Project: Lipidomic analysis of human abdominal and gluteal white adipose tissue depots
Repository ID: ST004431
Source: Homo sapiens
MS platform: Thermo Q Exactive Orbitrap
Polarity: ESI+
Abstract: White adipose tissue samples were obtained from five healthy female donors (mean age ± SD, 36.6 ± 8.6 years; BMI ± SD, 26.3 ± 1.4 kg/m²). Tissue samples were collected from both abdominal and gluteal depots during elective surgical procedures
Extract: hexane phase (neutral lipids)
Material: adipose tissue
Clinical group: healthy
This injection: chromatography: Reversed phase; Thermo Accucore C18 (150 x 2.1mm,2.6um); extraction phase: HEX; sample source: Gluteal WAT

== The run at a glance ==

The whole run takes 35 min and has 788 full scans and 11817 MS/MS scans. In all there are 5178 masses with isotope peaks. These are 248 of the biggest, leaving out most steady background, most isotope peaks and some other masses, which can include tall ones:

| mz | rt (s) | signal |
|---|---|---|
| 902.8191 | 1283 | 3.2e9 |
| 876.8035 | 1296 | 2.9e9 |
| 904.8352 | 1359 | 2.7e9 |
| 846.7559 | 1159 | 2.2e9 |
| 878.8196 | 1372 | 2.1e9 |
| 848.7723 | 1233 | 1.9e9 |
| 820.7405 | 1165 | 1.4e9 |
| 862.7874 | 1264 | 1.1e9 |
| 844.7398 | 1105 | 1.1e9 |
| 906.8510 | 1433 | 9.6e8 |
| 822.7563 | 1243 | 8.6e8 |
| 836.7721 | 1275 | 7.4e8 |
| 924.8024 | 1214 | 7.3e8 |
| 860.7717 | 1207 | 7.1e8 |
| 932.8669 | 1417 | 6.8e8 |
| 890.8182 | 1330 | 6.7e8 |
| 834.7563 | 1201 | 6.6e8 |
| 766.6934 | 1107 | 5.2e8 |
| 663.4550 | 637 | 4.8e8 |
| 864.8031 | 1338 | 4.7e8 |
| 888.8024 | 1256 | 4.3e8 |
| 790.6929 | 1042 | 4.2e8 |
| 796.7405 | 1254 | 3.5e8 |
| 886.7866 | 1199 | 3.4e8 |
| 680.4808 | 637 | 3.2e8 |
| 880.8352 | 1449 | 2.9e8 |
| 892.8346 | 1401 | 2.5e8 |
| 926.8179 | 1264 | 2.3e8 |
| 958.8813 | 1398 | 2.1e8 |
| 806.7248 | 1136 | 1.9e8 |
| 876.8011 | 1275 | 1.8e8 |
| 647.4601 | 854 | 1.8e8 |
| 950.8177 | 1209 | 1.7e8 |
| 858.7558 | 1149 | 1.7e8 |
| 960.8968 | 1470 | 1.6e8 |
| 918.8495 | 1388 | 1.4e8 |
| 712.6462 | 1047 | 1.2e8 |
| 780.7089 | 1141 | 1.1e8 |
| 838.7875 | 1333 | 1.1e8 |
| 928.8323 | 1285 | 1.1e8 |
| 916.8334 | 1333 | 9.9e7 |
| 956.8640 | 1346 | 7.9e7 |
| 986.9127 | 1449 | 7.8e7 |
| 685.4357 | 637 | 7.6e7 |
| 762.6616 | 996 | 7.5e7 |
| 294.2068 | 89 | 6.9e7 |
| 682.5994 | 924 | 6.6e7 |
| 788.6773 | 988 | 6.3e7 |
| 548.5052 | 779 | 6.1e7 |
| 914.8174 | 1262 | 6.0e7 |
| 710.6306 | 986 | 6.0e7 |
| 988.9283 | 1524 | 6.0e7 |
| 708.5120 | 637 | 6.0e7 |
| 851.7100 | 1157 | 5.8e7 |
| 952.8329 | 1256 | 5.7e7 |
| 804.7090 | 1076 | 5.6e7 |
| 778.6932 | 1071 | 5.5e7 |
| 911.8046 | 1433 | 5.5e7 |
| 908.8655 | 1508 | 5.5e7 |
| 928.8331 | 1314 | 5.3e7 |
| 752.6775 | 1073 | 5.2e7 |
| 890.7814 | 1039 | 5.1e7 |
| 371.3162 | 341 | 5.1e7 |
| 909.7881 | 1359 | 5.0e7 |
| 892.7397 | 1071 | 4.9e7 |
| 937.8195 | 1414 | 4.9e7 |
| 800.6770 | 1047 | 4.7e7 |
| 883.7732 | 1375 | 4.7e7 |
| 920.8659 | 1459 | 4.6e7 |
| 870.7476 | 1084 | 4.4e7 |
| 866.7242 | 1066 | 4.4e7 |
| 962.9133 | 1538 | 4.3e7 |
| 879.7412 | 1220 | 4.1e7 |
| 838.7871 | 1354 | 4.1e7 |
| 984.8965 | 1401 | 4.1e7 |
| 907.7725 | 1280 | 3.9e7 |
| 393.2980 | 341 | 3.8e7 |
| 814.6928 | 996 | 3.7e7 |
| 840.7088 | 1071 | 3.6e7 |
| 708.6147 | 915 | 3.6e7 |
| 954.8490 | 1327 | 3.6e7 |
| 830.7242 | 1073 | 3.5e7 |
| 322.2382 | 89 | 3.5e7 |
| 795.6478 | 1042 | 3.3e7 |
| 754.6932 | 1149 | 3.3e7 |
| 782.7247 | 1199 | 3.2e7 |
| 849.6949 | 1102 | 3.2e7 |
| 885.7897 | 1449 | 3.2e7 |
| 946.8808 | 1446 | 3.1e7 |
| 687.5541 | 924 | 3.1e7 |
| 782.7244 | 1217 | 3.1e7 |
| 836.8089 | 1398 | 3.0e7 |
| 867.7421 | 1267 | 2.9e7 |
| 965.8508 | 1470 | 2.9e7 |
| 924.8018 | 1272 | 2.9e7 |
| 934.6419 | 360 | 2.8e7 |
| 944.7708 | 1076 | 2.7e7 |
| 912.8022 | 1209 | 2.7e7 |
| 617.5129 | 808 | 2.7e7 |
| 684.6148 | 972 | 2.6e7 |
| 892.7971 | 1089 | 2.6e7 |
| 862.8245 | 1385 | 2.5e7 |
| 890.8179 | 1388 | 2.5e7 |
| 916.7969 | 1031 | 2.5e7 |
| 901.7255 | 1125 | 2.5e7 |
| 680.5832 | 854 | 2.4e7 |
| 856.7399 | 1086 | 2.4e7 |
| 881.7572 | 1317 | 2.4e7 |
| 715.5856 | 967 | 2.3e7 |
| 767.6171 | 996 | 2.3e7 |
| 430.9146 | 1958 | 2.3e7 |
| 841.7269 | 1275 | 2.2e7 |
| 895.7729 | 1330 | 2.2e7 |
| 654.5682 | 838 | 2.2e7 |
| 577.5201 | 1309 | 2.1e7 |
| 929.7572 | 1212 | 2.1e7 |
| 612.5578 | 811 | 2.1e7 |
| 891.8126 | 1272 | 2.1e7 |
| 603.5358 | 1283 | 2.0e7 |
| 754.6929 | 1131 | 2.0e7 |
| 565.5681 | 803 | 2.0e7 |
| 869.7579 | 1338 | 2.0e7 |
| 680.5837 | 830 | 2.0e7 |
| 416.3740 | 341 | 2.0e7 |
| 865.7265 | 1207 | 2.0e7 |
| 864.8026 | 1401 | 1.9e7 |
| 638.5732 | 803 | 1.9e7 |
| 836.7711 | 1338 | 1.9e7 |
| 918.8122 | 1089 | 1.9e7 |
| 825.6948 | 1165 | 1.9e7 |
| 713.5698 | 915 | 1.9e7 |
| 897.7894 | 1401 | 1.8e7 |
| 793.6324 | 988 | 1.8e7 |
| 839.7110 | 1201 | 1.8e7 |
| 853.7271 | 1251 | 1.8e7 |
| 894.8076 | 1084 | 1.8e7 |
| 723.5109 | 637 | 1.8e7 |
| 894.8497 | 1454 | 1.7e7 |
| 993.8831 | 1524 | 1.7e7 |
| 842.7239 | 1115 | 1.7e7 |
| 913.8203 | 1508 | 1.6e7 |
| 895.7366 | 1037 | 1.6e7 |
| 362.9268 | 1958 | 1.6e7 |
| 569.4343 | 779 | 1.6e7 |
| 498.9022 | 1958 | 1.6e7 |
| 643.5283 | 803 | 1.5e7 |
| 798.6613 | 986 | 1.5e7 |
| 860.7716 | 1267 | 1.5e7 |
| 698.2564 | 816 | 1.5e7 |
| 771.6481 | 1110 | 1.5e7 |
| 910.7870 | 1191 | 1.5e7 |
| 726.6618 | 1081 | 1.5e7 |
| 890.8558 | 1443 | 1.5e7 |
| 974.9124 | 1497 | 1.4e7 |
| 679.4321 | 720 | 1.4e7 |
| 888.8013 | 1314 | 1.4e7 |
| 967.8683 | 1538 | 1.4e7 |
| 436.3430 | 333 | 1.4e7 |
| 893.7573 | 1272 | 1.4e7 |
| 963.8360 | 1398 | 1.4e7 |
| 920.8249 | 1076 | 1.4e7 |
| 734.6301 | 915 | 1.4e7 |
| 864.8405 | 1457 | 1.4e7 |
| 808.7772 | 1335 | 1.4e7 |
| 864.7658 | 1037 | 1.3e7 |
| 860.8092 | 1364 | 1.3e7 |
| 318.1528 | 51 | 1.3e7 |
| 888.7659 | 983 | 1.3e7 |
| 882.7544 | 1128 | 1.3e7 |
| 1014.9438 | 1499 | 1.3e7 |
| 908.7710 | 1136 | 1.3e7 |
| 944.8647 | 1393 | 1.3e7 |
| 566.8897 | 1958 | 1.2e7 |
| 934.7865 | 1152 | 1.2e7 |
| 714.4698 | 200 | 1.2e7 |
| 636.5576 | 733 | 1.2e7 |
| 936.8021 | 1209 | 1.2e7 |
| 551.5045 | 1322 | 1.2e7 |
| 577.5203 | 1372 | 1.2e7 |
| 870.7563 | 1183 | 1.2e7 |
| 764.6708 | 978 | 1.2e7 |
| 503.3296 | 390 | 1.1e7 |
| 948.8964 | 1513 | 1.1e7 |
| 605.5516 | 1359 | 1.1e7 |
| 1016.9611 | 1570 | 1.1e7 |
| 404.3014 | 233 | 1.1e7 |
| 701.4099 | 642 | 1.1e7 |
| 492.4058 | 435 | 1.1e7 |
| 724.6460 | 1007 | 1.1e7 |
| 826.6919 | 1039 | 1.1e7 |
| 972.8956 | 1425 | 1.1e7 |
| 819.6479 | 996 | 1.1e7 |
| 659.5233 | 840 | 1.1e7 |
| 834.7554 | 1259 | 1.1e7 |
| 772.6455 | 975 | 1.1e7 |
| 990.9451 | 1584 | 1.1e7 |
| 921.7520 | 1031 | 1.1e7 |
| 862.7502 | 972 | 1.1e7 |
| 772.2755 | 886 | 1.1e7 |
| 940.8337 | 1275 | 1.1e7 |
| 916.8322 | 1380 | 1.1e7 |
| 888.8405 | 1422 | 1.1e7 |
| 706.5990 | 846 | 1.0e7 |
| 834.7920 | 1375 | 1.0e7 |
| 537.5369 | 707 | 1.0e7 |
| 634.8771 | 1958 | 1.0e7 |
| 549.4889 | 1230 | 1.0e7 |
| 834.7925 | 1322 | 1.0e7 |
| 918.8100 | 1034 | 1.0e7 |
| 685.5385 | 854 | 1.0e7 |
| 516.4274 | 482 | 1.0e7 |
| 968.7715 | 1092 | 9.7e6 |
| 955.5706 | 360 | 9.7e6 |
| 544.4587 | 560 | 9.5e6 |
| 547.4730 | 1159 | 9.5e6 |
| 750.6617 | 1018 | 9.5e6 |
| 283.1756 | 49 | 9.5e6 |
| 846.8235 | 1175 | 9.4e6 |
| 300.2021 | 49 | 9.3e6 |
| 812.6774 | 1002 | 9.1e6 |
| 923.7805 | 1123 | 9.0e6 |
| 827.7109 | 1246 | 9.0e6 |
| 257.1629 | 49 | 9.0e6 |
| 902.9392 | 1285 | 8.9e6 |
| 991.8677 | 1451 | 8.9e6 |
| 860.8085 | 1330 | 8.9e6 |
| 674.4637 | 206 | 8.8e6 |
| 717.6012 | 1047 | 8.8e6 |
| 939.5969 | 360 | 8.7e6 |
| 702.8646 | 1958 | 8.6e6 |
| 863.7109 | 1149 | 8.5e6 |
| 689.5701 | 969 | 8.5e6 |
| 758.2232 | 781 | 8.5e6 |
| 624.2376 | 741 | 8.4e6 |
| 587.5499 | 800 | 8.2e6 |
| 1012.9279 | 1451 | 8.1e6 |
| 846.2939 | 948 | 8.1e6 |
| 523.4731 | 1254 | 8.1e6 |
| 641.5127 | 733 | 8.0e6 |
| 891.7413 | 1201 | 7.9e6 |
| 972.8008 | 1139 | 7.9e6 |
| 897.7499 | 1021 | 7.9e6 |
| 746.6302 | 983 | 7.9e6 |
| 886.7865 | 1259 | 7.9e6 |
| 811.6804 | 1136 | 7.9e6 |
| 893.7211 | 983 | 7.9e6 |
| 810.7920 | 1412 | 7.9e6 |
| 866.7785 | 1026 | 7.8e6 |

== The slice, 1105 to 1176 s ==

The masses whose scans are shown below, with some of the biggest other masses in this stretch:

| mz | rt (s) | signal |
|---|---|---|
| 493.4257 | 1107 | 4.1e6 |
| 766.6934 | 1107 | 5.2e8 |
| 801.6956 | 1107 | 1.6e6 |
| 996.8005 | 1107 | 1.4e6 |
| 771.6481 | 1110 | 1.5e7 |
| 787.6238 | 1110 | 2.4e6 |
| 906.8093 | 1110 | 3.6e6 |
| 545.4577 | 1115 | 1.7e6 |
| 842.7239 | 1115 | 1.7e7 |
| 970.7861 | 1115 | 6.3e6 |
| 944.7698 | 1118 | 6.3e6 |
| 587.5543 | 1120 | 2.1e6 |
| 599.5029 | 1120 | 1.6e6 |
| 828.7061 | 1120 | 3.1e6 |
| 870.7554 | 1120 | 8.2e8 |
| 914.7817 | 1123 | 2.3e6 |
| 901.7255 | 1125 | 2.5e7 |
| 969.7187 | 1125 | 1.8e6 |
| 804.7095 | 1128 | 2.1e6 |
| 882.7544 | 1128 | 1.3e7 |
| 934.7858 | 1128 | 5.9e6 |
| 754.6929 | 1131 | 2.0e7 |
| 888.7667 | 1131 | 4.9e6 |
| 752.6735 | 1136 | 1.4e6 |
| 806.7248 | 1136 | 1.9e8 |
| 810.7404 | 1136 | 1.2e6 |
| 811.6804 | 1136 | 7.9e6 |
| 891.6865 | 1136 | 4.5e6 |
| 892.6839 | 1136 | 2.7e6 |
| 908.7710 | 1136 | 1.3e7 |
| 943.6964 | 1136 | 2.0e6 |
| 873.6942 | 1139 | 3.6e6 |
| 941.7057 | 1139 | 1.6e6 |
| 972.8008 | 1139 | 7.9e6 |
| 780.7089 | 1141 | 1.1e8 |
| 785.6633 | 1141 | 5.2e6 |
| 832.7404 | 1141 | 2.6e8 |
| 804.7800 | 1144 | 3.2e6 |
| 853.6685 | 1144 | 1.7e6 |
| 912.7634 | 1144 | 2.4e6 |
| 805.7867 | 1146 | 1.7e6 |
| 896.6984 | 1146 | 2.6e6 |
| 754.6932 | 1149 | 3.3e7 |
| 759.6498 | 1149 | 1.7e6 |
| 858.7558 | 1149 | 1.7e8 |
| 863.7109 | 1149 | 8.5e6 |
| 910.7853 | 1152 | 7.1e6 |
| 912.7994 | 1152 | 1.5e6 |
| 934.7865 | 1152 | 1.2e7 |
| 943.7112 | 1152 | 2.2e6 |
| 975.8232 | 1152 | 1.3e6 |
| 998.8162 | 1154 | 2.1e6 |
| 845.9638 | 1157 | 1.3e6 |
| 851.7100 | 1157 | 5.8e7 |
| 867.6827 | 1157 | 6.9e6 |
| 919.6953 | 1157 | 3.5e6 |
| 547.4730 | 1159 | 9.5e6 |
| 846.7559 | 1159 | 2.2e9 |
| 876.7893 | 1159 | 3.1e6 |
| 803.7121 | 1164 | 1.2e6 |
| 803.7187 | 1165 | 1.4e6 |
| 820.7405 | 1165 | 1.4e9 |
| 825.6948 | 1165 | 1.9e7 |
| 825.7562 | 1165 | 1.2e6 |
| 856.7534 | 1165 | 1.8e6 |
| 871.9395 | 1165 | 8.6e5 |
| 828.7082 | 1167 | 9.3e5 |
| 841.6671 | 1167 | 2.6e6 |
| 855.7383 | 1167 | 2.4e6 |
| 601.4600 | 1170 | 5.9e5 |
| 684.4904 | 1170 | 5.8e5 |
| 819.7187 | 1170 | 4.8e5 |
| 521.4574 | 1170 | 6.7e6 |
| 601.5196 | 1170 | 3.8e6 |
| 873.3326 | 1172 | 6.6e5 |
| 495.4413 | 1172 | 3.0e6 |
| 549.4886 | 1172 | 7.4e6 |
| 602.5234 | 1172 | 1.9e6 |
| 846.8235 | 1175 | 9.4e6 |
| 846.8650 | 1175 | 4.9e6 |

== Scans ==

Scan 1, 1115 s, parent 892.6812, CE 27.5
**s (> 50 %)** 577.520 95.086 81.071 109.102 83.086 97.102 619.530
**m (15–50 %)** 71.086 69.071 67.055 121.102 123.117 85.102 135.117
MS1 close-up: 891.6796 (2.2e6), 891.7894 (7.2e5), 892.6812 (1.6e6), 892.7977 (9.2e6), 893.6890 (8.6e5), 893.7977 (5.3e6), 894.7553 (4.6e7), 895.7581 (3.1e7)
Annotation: Ion formula C54H95KNO6+; adduct and structure open. Another ion of the same compound would help confirm this.
Fragment ions:
m/z 67.055 C5H7+
m/z 69.071 C5H9+
m/z 71.086 C5H11+
m/z 81.071 C6H9+
m/z 83.086 C6H11+
m/z 85.102 C6H13+
m/z 95.086 C7H11+
m/z 97.102 C7H13+
m/z 109.102 C8H13+
m/z 577.520 C37H69O4+
m/z 619.530 C39H71O5+

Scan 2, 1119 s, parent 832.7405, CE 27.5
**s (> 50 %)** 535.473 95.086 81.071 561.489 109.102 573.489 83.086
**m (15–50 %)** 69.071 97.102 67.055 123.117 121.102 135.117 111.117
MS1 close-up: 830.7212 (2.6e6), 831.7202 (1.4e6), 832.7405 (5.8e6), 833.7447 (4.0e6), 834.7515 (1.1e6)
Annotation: triacylglycerol; TG 49:3; C52H94O6; [M+NH4]+.
Fragment ions:
m/z 67.055 C5H7+
m/z 69.071 C5H9+
m/z 81.071 C6H9+
m/z 83.086 C6H11+
m/z 95.086 C7H11+
m/z 97.102 C7H13+
m/z 109.102 C8H13+
m/z 111.117 C8H15+
m/z 535.473 C34H63O4+
m/z 561.489 C36H65O4+
m/z 573.489 C37H65O4+

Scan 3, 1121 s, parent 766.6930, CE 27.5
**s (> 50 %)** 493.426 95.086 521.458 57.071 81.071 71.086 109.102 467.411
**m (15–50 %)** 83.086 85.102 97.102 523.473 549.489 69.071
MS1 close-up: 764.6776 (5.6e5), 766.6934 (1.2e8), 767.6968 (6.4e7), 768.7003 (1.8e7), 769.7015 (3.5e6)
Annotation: triacylglycerol; TG 44:1; C47H88O6; [M+NH4]+. Sum composition; the individual chains are not resolved.
Fragment ions:
m/z 57.071 C4H9+
m/z 69.071 C5H9+
m/z 71.086 C5H11+
m/z 81.071 C6H9+
m/z 83.086 C6H11+
m/z 85.102 C6H13+
m/z 95.086 C7H11+
m/z 97.102 C7H13+
m/z 109.102 C8H13+
m/z 467.411 C29H55O4+
m/z 493.426 C31H57O4+
m/z 521.458 C33H61O4+
m/z 523.473 C33H63O4+
m/z 549.489 C35H65O4+

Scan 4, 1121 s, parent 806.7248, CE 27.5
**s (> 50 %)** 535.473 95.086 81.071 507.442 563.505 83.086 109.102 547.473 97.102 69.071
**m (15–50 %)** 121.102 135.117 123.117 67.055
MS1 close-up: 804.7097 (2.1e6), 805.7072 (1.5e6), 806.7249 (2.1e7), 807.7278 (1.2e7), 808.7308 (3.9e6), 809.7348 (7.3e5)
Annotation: triacylglycerol; TG 47:2; C50H92O6; [M+NH4]+. Sum composition; the individual chains are not resolved.
Fragment ions:
m/z 67.055 C5H7+
m/z 69.071 C5H9+
m/z 81.071 C6H9+
m/z 83.086 C6H11+
m/z 95.086 C7H11+
m/z 97.102 C7H13+
m/z 109.102 C8H13+
m/z 507.442 C32H59O4+
m/z 535.473 C34H63O4+
m/z 547.473 C35H63O4+
m/z 563.505 C36H67O4+

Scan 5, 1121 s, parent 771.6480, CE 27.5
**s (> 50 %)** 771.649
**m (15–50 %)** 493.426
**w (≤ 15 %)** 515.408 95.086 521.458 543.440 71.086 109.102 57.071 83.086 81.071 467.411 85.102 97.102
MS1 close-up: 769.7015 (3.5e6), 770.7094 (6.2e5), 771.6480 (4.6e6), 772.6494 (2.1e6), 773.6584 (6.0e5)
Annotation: Elutes with scan 3, and the two masses fit one molecule, C47H88O6, as [M+NH4]+ there and [M+Na]+ here. So this ion is probably C47H88NaO6+.
Fragment ions:
m/z 57.071 C4H9+
m/z 71.086 C5H11+
m/z 81.071 C6H9+
m/z 83.086 C6H11+
m/z 85.102 C6H13+
m/z 95.086 C7H11+
m/z 97.102 C7H13+
m/z 109.102 C8H13+
m/z 515.408 C31H56NaO4+
m/z 543.440 C33H60NaO4+
m/z 771.649 C47H88NaO6+ precursor

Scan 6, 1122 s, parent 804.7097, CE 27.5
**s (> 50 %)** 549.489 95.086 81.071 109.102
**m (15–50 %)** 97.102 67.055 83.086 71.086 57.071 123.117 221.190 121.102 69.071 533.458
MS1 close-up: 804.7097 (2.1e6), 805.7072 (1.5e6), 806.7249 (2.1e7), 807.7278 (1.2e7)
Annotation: [M+NH4]+ of TG 47:3, C50H90O6 (rule-based lipid annotation).
Fragment ions:
m/z 57.071 C4H9+
m/z 67.055 C5H7+
m/z 69.071 C5H9+
m/z 71.086 C5H11+
m/z 81.071 C6H9+
m/z 83.086 C6H11+
m/z 95.086 C7H11+
m/z 97.102 C7H13+
m/z 109.102 C8H13+
m/z 221.190 C15H25O+
m/z 533.458 C34H61O4+
m/z 549.489 C35H65O4+

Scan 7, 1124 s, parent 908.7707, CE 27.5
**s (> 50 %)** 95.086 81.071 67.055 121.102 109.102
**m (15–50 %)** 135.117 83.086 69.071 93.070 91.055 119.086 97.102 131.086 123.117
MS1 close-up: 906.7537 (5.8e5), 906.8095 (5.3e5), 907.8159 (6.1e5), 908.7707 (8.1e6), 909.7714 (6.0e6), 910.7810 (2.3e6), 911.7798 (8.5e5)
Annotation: Tentative composition C58H102NO6+.
Fragment ions:
m/z 67.055 C5H7+
m/z 69.071 C5H9+
m/z 81.071 C6H9+
m/z 83.086 C6H11+
m/z 91.055 C7H7+
m/z 93.070 C7H9+
m/z 95.086 C7H11+
m/z 97.102 C7H13+
m/z 109.102 C8H13+
m/z 119.086 C9H11+
m/z 131.086 C10H11+

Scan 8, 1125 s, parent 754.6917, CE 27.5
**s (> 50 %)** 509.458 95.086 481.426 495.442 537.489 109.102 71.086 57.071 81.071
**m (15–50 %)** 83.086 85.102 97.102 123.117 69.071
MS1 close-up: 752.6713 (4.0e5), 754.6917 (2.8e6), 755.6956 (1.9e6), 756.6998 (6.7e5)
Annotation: Level 3: TG 43:0 | C46H88O6 | [M+NH4]+.
Fragment ions:
m/z 57.071 C4H9+
m/z 69.071 C5H9+
m/z 71.086 C5H11+
m/z 81.071 C6H9+
m/z 83.086 C6H11+
m/z 85.102 C6H13+
m/z 95.086 C7H11+
m/z 97.102 C7H13+
m/z 109.102 C8H13+
m/z 481.426 C30H57O4+
m/z 495.442 C31H59O4+
m/z 509.458 C32H61O4+
m/z 537.489 C34H65O4+

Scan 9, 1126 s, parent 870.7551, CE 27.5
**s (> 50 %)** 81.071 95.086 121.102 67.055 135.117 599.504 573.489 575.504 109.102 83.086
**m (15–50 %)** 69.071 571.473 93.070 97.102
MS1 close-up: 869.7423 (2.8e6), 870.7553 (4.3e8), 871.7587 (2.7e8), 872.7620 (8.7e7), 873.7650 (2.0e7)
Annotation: Level 3: TG 52:5 | C55H96O6 | [M+NH4]+. Only the total of carbons and double bonds is known.
Fragment ions:
m/z 67.055 C5H7+
m/z 69.071 C5H9+
m/z 81.071 C6H9+
m/z 83.086 C6H11+
m/z 93.070 C7H9+
m/z 95.086 C7H11+
m/z 97.102 C7H13+
m/z 109.102 C8H13+
m/z 571.473 C37H63O4+
m/z 573.489 C37H65O4+
m/z 575.504 C37H67O4+
m/z 599.504 C39H67O4+

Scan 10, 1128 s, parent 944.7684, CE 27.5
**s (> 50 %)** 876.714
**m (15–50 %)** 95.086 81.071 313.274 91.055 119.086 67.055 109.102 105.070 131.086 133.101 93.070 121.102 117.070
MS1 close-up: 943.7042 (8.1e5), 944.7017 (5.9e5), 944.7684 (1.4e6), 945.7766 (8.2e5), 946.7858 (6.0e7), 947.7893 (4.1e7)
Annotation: Ion formula C61H102NO6+; adduct and structure open. Likely class: Glycerolipids.
Fragment ions:
m/z 67.055 C5H7+
m/z 81.071 C6H9+
m/z 91.055 C7H7+
m/z 93.070 C7H9+
m/z 95.086 C7H11+
m/z 105.070 C8H9+
m/z 109.102 C8H13+
m/z 117.070 C9H9+
m/z 119.086 C9H11+
m/z 131.086 C10H11+
m/z 133.101 C10H13+
m/z 876.714 C56H94NO6+ loss of C5H8

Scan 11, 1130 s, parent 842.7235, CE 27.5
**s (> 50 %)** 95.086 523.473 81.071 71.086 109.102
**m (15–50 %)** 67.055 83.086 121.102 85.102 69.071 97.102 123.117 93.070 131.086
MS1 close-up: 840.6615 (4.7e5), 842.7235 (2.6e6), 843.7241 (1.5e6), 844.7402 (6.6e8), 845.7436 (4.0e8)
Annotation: Level 3: TG 50:5 | C53H92O6 | [M+NH4]+.
Fragment ions:
m/z 67.055 C5H7+
m/z 69.071 C5H9+
m/z 71.086 C5H11+
m/z 81.071 C6H9+
m/z 83.086 C6H11+
m/z 85.102 C6H13+
m/z 93.070 C7H9+
m/z 95.086 C7H11+
m/z 97.102 C7H13+
m/z 109.102 C8H13+
m/z 131.086 C10H11+
m/z 523.473 C33H63O4+

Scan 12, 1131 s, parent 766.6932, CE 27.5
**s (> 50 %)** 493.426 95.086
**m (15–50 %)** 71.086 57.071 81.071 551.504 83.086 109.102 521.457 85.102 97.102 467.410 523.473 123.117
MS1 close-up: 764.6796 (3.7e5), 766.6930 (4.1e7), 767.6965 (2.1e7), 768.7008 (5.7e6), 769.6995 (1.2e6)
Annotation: Level 3: TG 44:1 | C47H88O6 | [M+NH4]+.
Fragment ions:
m/z 57.071 C4H9+
m/z 71.086 C5H11+
m/z 81.071 C6H9+
m/z 83.086 C6H11+
m/z 85.102 C6H13+
m/z 95.086 C7H11+
m/z 97.102 C7H13+
m/z 109.102 C8H13+
m/z 467.410 C29H55O4+
m/z 493.426 C31H57O4+
m/z 521.457 C33H61O4+
m/z 523.473 C33H63O4+
m/z 551.504 C35H67O4+

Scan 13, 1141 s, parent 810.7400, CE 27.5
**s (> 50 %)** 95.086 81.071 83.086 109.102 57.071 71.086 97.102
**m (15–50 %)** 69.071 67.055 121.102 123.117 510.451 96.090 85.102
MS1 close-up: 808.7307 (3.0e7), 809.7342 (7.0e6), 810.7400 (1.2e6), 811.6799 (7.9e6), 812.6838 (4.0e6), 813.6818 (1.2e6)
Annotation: Small ions: 109.102 C8H13+, 97.102 C7H13+, 95.086 C7H11+, 85.102 C6H13+, 83.086 C6H11+, 81.071 C6H9+, 71.086 C5H11+, 69.071 C5H9+, 67.055 C5H7+. No formula scored well. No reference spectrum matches.

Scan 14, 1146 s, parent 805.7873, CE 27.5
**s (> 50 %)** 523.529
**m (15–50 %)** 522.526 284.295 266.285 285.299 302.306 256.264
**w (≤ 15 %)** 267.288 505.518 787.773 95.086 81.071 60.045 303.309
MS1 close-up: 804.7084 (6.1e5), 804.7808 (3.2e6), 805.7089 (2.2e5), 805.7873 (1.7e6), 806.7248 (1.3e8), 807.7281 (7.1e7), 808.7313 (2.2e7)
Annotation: Tentative composition C52H102NO4+. The selected precursor is its M+1 isotope peak.

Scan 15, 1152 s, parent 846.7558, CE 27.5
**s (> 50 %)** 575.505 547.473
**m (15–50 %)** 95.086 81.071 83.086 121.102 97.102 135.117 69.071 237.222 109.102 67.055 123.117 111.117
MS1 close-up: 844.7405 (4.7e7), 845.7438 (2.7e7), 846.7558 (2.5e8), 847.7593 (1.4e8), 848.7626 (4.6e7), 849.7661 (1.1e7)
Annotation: triacylglycerol; TG 50:3; C53H96O6; [M+NH4]+.
Fragment ions:
m/z 67.055 C5H7+
m/z 69.071 C5H9+
m/z 81.071 C6H9+
m/z 83.086 C6H11+
m/z 95.086 C7H11+
m/z 97.102 C7H13+
m/z 109.102 C8H13+
m/z 111.117 C8H15+
m/z 237.222 C16H29O+
m/z 547.473 C35H63O4+
m/z 575.505 C37H67O4+

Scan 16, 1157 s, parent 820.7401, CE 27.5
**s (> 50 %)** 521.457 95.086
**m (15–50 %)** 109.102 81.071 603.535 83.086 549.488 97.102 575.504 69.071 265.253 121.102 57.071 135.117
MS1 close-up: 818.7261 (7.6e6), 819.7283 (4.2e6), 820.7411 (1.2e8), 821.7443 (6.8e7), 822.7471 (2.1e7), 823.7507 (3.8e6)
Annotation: Level 3: TG 48:2 | C51H94O6 | [M+NH4]+. Only the total of carbons and double bonds is known.
Fragment ions:
m/z 57.071 C4H9+
m/z 69.071 C5H9+
m/z 81.071 C6H9+
m/z 83.086 C6H11+
m/z 95.086 C7H11+
m/z 97.102 C7H13+
m/z 109.102 C8H13+
m/z 521.457 C33H61O4+
m/z 549.488 C35H65O4+
m/z 575.504 C37H67O4+
m/z 603.535 C39H71O4+

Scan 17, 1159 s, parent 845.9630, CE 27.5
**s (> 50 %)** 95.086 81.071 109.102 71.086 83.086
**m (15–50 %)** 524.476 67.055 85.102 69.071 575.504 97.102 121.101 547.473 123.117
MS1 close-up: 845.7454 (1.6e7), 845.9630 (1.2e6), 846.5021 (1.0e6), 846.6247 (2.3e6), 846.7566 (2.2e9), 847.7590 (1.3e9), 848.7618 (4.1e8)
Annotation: Small ions: 109.102 C8H13+, 97.102 C7H13+, 95.086 C7H11+, 85.102 C6H13+, 83.086 C6H11+, 81.071 C6H9+, 71.086 C5H11+, 69.071 C5H9+, 67.055 C5H7+. No formula scored well. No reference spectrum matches. The spectrum may be mixed.

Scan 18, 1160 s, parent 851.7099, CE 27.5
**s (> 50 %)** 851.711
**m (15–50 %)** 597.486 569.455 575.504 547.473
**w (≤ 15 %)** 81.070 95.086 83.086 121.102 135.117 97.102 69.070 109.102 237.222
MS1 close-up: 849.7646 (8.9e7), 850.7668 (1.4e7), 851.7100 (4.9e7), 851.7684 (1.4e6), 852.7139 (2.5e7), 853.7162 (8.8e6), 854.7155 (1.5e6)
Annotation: Comes out with scan 15, and together they fit one molecule, C53H96O6, as [M+NH4]+ there and [M+Na]+ here. That would make the ion C53H96NaO6+.
Fragment ions:
m/z 69.070 C5H9+
m/z 81.070 C6H9+
m/z 83.086 C6H11+
m/z 95.086 C7H11+
m/z 97.102 C7H13+
m/z 109.102 C8H13+
m/z 237.222 C16H29O+
m/z 569.455 C35H62NaO4+
m/z 597.486 C37H66NaO4+
m/z 851.711 C53H96NaO6+ precursor

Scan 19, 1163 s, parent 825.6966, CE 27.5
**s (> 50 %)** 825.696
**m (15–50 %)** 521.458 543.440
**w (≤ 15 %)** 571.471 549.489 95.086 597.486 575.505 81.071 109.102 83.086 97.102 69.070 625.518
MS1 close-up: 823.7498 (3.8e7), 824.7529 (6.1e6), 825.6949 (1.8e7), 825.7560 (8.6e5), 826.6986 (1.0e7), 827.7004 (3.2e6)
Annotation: Elutes with scan 16, and the two masses fit one molecule, C51H94O6, as [M+NH4]+ there and [M+Na]+ here. So this ion is probably C51H94NaO6+.
Fragment ions:
m/z 69.070 C5H9+
m/z 81.071 C6H9+
m/z 83.086 C6H11+
m/z 95.086 C7H11+
m/z 97.102 C7H13+
m/z 109.102 C8H13+
m/z 543.440 C33H60NaO4+
m/z 571.471 C35H64NaO4+
m/z 597.486 C37H66NaO4+
m/z 625.518 C39H70NaO4+
m/z 825.696 C51H94NaO6+ precursor

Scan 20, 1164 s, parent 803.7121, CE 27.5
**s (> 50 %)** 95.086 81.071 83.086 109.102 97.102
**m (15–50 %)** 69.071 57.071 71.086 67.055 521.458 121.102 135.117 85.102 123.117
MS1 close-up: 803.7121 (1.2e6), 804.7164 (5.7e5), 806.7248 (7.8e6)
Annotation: C51H95O6+; most likely C51H94O6 as [M+H]+. No structure assigned.
Fragment ions:
m/z 57.071 C4H9+
m/z 67.055 C5H7+
m/z 69.071 C5H9+
m/z 71.086 C5H11+
m/z 81.071 C6H9+
m/z 83.086 C6H11+
m/z 85.102 C6H13+
m/z 95.086 C7H11+
m/z 97.102 C7H13+
m/z 109.102 C8H13+
m/z 521.458 C33H61O4+

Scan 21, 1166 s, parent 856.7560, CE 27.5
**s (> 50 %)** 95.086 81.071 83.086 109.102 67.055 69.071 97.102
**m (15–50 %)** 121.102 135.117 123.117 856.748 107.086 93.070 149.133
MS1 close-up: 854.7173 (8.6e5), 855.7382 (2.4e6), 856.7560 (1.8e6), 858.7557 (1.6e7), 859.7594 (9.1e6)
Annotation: Small ions: 109.102 C8H13+, 107.086 C8H11+, 97.102 C7H13+, 95.086 C7H11+, 93.070 C7H9+, 83.086 C6H11+, 81.071 C6H9+, 69.071 C5H9+, 67.055 C5H7+. No formula scored well. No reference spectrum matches.

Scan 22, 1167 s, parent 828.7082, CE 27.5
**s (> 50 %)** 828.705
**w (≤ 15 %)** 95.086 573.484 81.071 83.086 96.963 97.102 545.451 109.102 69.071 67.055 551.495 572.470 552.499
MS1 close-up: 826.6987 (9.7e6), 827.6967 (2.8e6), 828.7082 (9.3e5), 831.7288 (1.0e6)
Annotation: Ion formula C50H95NNaO6+; adduct and structure open. Another ion of the same compound would help confirm this.
Fragment ions:
m/z 67.055 C5H7+
m/z 69.071 C5H9+
m/z 81.071 C6H9+
m/z 83.086 C6H11+
m/z 95.086 C7H11+
m/z 97.102 C7H13+
m/z 109.102 C8H13+
m/z 572.470 C34H63NNaO4+
m/z 828.705 C50H95NNaO6+ precursor

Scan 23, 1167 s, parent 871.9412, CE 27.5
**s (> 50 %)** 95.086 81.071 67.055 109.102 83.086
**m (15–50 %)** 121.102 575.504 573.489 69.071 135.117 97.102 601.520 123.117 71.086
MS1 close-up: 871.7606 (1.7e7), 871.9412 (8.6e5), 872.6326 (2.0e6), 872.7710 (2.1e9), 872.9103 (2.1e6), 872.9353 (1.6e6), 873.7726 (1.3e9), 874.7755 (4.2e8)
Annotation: Small ions: 109.102 C8H13+, 97.102 C7H13+, 95.086 C7H11+, 83.086 C6H11+, 81.071 C6H9+, 71.086 C5H11+, 69.071 C5H9+, 67.055 C5H7+. No formula scored well. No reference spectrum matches. The spectrum may be mixed.

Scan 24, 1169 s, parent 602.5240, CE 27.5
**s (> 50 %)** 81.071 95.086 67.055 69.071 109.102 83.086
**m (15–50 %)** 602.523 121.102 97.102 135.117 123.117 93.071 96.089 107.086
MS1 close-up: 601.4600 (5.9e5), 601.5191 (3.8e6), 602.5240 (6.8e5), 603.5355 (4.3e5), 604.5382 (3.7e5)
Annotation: Small ions: 109.102 C8H13+, 107.086 C8H11+, 97.102 C7H13+, 95.086 C7H11+, 93.071 C7H9+, 83.086 C6H11+, 81.071 C6H9+, 69.071 C5H9+, 67.055 C5H7+. No formula scored well. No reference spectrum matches.

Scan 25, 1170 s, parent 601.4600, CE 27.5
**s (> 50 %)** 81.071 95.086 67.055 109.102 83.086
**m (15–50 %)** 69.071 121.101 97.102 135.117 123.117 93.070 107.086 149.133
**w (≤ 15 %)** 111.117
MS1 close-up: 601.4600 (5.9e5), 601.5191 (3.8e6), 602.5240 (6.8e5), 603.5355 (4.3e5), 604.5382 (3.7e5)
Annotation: Formula candidates: C34H66O6P+, score 0.70; C36H61N2O5+, score 0.12. The first would be C34H65O6P as [M+H]+. Assuming C34H66O6P+: peaks explained: 111.117 C8H15+, 109.102 C8H13+, 107.086 C8H11+, 97.102 C7H13+, 95.086 C7H11+, 93.070 C7H9+, 83.086 C6H11+, 81.071 C6H9+, 69.071 C5H9+, 67.055 C5H7+. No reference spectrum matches. The spectrum may be mixed.

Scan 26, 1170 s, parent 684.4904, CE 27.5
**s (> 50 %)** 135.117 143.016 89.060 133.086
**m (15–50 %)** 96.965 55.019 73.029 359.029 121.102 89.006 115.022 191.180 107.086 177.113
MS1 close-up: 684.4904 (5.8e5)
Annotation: Tentative composition C34H70NO12+.
Fragment ions:
m/z 55.019 C3H3O+
m/z 73.029 C3H5O2+
m/z 89.060 C4H9O2+
m/z 107.086 C8H11+
m/z 133.086 C6H13O3+
m/z 177.113 C8H17O4+
m/z 191.180 C14H23+
Candidates for C34H66O12 [M+NH4]+, with the chance of each:
CC(C)CC(C)(C#CC(C)(CC(C)C)OCCOCCOCCOCCOCCO)OCCOCCOCCOCCOCCO 0.20
something else 0.80

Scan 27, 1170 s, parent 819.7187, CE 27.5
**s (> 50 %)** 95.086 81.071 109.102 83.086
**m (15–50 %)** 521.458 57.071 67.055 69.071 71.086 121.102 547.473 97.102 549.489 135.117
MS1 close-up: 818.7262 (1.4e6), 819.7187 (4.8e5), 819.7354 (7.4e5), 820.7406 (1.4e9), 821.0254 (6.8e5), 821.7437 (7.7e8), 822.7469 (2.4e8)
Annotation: Small ions: 109.102 C8H13+, 97.102 C7H13+, 95.086 C7H11+, 83.086 C6H11+, 81.071 C6H9+, 71.086 C5H11+, 69.071 C5H9+, 67.055 C5H7+. No formula scored well. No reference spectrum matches. The spectrum may be mixed.

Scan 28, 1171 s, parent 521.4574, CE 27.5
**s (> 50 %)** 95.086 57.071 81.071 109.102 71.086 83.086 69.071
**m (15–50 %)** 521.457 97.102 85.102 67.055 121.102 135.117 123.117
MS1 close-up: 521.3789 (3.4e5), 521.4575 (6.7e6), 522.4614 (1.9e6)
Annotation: This mass peaks at the same time as that of scan 16, which has this ion among its fragments, so it may be a piece formed before the scan. Going by this scan only: Ion formula C33H61O4+; adduct and structure open.
Fragment ions:
m/z 57.071 C4H9+
m/z 67.055 C5H7+
m/z 69.071 C5H9+
m/z 71.086 C5H11+
m/z 81.071 C6H9+
m/z 83.086 C6H11+
m/z 85.102 C6H13+
m/z 95.086 C7H11+
m/z 97.102 C7H13+
m/z 109.102 C8H13+
m/z 521.457 C33H61O4+ precursor

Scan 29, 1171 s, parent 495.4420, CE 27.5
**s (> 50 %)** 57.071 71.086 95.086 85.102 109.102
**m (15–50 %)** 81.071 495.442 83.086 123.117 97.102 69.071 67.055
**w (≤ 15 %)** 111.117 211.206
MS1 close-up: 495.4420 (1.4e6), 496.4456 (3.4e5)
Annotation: Ion formula C31H59O4+; adduct and structure open.
Fragment ions:
m/z 57.071 C4H9+
m/z 67.055 C5H7+
m/z 69.071 C5H9+
m/z 71.086 C5H11+
m/z 81.071 C6H9+
m/z 83.086 C6H11+
m/z 85.102 C6H13+
m/z 95.086 C7H11+
m/z 97.102 C7H13+
m/z 109.102 C8H13+
m/z 111.117 C8H15+
m/z 211.206 C14H27O+
m/z 495.442 C31H59O4+ precursor

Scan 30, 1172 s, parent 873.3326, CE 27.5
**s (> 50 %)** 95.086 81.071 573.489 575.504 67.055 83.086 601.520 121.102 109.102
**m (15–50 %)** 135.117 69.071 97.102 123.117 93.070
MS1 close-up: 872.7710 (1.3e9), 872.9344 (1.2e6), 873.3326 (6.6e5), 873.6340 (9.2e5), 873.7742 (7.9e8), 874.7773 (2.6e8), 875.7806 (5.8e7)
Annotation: Small ions: 109.102 C8H13+, 97.102 C7H13+, 95.086 C7H11+, 93.070 C7H9+, 83.086 C6H11+, 81.071 C6H9+, 69.071 C5H9+, 67.055 C5H7+. No formula scored well. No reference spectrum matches. The spectrum may be mixed.

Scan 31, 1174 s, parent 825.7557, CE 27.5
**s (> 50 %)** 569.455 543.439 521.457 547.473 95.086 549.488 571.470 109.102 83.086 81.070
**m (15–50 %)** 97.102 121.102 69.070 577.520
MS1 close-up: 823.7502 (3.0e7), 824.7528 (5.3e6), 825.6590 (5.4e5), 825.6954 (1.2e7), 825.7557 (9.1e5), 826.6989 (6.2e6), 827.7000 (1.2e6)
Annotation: Small ions: 109.102 C8H13+, 97.102 C7H13+, 95.086 C7H11+, 83.086 C6H11+, 81.070 C6H9+, 69.070 C5H9+. No formula scored well. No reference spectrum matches. The spectrum may be mixed.

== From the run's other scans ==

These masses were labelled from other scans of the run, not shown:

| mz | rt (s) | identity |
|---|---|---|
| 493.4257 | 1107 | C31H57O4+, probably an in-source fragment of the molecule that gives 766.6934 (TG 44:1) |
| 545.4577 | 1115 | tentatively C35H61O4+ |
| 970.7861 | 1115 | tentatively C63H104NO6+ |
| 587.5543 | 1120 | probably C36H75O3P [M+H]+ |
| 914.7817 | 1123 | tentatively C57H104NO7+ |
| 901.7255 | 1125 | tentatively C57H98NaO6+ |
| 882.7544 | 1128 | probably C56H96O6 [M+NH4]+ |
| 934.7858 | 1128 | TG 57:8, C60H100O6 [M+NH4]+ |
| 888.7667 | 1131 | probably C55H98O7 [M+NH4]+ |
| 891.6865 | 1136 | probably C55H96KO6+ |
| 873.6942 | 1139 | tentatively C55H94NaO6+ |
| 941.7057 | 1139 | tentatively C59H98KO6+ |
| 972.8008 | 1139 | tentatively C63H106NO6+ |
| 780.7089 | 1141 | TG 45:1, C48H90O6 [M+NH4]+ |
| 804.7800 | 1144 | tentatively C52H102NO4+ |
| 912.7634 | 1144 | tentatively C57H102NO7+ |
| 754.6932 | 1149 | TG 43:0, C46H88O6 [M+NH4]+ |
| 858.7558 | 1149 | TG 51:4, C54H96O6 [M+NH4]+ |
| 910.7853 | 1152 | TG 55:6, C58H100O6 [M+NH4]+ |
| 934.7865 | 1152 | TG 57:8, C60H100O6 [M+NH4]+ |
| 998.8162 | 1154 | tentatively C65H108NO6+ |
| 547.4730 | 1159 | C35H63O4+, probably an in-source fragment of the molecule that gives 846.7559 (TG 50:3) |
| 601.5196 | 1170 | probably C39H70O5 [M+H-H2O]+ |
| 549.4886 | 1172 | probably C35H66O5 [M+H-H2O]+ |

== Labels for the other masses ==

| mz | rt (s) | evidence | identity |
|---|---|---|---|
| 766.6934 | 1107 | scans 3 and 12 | TG 44:1, C47H88O6 [M+NH4]+ |
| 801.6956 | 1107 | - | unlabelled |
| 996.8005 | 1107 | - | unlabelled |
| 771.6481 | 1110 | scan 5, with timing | probably [M+Na]+ of the molecule that gives 766.6934 (TG 44:1) |
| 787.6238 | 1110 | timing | probably [M+K]+ of the molecule that gives 766.6934 (TG 44:1) |
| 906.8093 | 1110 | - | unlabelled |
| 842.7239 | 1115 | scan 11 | TG 50:5, C53H92O6 [M+NH4]+ |
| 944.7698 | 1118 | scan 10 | C61H102NO6+ |
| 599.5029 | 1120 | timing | probably an in-source fragment of the molecule that gives 870.7554 (TG 52:5) |
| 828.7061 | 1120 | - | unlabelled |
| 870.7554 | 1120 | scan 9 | TG 52:5, C55H96O6 [M+NH4]+ |
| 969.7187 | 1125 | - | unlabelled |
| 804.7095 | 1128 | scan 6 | TG 47:3, C50H90O6 [M+NH4]+ |
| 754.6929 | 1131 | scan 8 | TG 43:0, C46H88O6 [M+NH4]+ |
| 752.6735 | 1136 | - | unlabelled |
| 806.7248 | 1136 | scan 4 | TG 47:2, C50H92O6 [M+NH4]+ |
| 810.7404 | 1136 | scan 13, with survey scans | probably an isotope peak of 806.7248 |
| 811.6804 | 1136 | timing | probably [M+Na]+ of the molecule that gives 806.7248 (TG 47:2) |
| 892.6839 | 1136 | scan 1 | probably C54H95KNO6+ |
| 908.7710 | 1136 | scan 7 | tentatively C58H102NO6+ |
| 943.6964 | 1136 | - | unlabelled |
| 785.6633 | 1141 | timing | probably [M+Na]+ of the molecule that gives 780.7089 (TG 45:1) |
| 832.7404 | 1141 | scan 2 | TG 49:3, C52H94O6 [M+NH4]+ |
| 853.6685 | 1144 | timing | probably [M+K]+ of the molecule that gives 832.7404 (TG 49:3) |
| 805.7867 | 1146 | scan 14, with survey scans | probably an isotope peak of 804.7800 |
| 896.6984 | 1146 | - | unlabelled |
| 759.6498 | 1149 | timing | probably [M+Na]+ of the molecule that gives 754.6932 (TG 43:0) |
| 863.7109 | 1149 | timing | probably [M+Na]+ of the molecule that gives 858.7558 (TG 51:4) |
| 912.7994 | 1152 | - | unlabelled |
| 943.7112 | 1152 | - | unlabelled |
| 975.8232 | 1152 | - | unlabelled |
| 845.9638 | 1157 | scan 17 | unlabelled |
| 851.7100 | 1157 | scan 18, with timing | probably [M+Na]+ of the molecule that gives 846.7559 (TG 50:3) |
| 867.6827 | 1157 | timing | probably [M+K]+ of the molecule that gives 846.7559 (TG 50:3) |
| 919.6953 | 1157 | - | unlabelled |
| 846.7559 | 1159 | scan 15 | TG 50:3, C53H96O6 [M+NH4]+ |
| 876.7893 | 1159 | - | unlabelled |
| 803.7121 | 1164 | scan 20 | probably C51H94O6 [M+H]+ |
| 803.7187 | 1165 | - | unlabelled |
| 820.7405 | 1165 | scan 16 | TG 48:2, C51H94O6 [M+NH4]+ |
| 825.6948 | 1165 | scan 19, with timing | probably [M+Na]+ of the molecule that gives 820.7405 (TG 48:2) |
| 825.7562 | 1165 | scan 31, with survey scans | probably an isotope peak of 820.7405 |
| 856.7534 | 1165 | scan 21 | unlabelled |
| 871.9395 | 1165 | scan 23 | unlabelled |
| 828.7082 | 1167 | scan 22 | probably C50H95NNaO6+ |
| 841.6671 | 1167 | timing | probably [M+K]+ of the molecule that gives 820.7405 (TG 48:2) |
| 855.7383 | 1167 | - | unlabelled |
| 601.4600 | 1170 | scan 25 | unlabelled |
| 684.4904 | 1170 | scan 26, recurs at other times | tentatively C34H70NO12+ (perhaps background, or a peak's tail) |
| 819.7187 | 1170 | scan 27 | unlabelled |
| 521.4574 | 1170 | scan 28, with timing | C33H61O4+, probably an in-source fragment of the molecule that gives 820.7405 (TG 48:2) |
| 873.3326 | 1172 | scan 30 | unlabelled |
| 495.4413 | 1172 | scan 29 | C31H59O4+ |
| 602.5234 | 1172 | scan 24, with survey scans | probably an isotope peak of 601.5196 |
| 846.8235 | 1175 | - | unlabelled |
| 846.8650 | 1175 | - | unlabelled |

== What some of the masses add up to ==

- At 1107 s, 4 masses probably come from one molecule, TG 44:1 (C47H88O6): 766.6934 [M+NH4]+, 771.6481 [M+Na]+, 787.6238 [M+K]+ and 493.4257 fragment.
- At 1120 s, 2 masses probably come from one molecule, TG 52:5 (C55H96O6): 870.7554 [M+NH4]+ and 599.5029 fragment.
- At 1136 s, 2 masses probably come from one molecule, TG 47:2 (C50H92O6): 806.7248 [M+NH4]+ and 811.6804 [M+Na]+.
- At 1141 s, 2 masses probably come from one molecule, TG 49:3 (C52H94O6): 832.7404 [M+NH4]+ and 853.6685 [M+K]+.
- At 1141 s, 2 masses probably come from one molecule, TG 45:1 (C48H90O6): 780.7089 [M+NH4]+ and 785.6633 [M+Na]+.
- At 1149 s, 2 masses probably come from one molecule, TG 51:4 (C54H96O6): 858.7558 [M+NH4]+ and 863.7109 [M+Na]+.
- At 1149 s, 2 masses probably come from one molecule, TG 43:0 (C46H88O6): 754.6932 [M+NH4]+ and 759.6498 [M+Na]+.
- At 1159 s, 4 masses probably come from one molecule, TG 50:3 (C53H96O6): 846.7559 [M+NH4]+, 851.7100 [M+Na]+, 867.6827 [M+K]+ and 547.4730 fragment.
- At 1165 s, 4 masses probably come from one molecule, TG 48:2 (C51H94O6): 820.7405 [M+NH4]+, 825.6948 [M+Na]+, 841.6671 [M+K]+ and 521.4574 fragment.